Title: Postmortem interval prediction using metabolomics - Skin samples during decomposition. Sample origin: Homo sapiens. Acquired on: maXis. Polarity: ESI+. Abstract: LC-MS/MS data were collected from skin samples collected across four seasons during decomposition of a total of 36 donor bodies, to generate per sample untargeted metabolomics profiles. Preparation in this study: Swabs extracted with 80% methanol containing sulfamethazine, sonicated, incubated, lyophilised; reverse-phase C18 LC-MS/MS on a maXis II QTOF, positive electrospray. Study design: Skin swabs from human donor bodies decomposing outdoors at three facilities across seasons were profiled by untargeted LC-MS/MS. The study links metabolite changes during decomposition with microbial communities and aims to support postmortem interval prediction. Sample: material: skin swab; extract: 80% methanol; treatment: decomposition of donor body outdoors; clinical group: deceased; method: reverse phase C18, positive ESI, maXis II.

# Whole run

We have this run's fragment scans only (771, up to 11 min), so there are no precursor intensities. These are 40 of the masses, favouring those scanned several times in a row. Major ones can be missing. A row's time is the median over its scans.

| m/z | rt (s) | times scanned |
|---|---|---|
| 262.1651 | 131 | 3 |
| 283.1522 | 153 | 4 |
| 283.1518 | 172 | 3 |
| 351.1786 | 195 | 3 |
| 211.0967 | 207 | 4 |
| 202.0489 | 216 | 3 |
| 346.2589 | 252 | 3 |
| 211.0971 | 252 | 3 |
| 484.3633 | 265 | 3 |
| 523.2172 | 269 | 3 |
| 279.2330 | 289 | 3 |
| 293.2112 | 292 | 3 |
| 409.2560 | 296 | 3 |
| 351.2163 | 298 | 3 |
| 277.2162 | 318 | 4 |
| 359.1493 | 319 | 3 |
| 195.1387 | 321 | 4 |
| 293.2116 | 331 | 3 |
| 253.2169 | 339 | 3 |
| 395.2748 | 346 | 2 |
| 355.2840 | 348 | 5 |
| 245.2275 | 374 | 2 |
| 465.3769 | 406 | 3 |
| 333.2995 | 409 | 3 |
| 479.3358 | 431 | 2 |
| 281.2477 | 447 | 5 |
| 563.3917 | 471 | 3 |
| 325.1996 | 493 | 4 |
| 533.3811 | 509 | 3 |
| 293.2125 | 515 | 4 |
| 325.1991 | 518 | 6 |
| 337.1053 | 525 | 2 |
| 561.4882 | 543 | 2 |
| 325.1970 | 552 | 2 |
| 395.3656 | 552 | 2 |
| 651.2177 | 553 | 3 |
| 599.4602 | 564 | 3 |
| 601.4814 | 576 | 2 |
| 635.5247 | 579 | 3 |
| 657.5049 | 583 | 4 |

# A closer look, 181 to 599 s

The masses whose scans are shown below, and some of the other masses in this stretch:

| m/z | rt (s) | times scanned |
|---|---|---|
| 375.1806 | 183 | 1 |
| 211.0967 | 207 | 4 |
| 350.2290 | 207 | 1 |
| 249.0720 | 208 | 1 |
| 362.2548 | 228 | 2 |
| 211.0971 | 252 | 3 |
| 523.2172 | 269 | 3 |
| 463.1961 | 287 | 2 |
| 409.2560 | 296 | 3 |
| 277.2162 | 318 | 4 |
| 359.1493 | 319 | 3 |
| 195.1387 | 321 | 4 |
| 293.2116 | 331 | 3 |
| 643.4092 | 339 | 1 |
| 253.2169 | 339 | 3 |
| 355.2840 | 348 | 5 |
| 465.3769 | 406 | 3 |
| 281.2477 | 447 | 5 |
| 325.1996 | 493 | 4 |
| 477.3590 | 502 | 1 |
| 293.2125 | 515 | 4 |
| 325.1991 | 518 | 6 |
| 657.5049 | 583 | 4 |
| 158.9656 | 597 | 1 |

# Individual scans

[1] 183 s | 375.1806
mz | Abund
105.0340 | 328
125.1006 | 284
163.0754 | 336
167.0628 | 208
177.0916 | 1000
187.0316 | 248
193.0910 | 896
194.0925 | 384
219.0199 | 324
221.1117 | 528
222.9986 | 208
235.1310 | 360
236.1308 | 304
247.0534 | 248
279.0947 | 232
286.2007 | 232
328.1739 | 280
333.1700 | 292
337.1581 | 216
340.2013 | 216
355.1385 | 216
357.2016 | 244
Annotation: Best ion formula, uncertain: C21H27O6+. This scan alone may not settle the call. Much of the strong signal is not assigned to this ion.

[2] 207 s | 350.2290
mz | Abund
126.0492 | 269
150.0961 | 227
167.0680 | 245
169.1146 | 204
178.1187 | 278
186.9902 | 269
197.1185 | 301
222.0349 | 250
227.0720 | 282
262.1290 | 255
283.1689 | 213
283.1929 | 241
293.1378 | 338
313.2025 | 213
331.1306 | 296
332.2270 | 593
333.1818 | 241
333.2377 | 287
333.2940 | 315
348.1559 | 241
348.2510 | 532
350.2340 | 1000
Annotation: Best ion formula, uncertain: C20H32NO4+. This scan alone may not settle the call. Much of the strong signal is not assigned to this ion.

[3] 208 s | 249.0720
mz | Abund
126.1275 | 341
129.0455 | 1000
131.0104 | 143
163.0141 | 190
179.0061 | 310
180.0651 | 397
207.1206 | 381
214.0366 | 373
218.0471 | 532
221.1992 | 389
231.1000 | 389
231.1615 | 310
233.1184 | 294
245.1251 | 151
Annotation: Losses from the precursor: H2O + NH3 to 214.0366.

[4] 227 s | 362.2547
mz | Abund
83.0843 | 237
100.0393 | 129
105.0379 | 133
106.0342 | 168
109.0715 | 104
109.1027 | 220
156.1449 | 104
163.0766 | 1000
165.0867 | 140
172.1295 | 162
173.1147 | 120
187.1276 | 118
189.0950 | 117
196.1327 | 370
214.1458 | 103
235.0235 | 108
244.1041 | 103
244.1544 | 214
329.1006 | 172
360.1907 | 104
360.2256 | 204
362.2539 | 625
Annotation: Small ions: 109.1027 C8H13+, 83.0843 C6H11+. Ranked ion formulas (unconfirmed): C18H36NO6+, score 0.17.

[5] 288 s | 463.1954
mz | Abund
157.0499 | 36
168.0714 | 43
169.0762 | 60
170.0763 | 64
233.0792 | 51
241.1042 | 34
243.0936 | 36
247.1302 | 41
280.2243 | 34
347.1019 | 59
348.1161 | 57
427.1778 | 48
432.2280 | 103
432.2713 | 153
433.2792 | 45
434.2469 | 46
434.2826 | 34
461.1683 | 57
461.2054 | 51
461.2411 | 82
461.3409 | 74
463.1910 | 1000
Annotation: Losses from the precursor: 2 H2O to 427.1778.

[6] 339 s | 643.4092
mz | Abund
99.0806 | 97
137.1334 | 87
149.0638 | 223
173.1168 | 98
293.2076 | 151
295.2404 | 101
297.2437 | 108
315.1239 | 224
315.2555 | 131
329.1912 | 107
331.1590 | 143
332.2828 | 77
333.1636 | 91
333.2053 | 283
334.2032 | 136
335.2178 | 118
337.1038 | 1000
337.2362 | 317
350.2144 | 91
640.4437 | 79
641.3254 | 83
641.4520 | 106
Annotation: Best ion formula, uncertain: C36H60NaO8+. This scan alone may not settle the call.
Peaks: 335.2178 = C18H32NaO4+ | 315.2555 = C18H35O4+ | 297.2437 = C18H33O3+ | 293.2076 = C16H30NaO3+ | 173.1168 = C9H17O3+ | 137.1334 = C10H17+ | 99.0806 = C6H11O+

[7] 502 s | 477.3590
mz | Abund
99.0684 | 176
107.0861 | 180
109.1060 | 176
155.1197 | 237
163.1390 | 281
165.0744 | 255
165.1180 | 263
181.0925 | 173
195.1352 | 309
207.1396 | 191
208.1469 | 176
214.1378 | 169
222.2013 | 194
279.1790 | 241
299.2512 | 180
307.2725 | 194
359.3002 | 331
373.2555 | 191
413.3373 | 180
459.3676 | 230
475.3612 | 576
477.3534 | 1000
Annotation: Small ions: 155.1197 C8H15N2O+, 107.0861 C8H11+.

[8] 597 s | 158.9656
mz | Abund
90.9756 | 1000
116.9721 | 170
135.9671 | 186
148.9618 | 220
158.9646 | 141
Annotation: Reads as salt cluster ion. This scan alone may not settle the call.

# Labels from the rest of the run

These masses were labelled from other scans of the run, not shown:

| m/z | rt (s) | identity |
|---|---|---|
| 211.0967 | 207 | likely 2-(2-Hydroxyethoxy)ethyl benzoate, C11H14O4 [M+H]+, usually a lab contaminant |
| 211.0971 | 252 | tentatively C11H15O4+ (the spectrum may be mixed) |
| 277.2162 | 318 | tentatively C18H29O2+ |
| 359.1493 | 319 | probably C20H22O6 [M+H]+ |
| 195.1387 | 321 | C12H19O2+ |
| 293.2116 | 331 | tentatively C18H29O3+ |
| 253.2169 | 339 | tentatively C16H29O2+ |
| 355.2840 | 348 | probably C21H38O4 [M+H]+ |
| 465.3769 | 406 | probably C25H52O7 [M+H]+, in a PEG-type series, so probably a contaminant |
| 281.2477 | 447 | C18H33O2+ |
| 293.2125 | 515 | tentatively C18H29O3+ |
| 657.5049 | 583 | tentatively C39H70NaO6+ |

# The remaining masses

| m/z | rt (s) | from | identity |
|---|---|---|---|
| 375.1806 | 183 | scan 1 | tentatively C21H27O6+ (the spectrum may be mixed) |
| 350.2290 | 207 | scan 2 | tentatively C20H32NO4+ (the spectrum may be mixed) |
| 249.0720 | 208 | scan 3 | not assigned |
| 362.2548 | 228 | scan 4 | not assigned |
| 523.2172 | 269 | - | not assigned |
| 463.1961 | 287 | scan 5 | not assigned |
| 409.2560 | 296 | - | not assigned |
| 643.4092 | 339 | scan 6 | tentatively C36H60NaO8+ |
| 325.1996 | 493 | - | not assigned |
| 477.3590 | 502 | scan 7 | not assigned |
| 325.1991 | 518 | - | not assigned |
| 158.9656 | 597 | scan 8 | probably a salt cluster ion |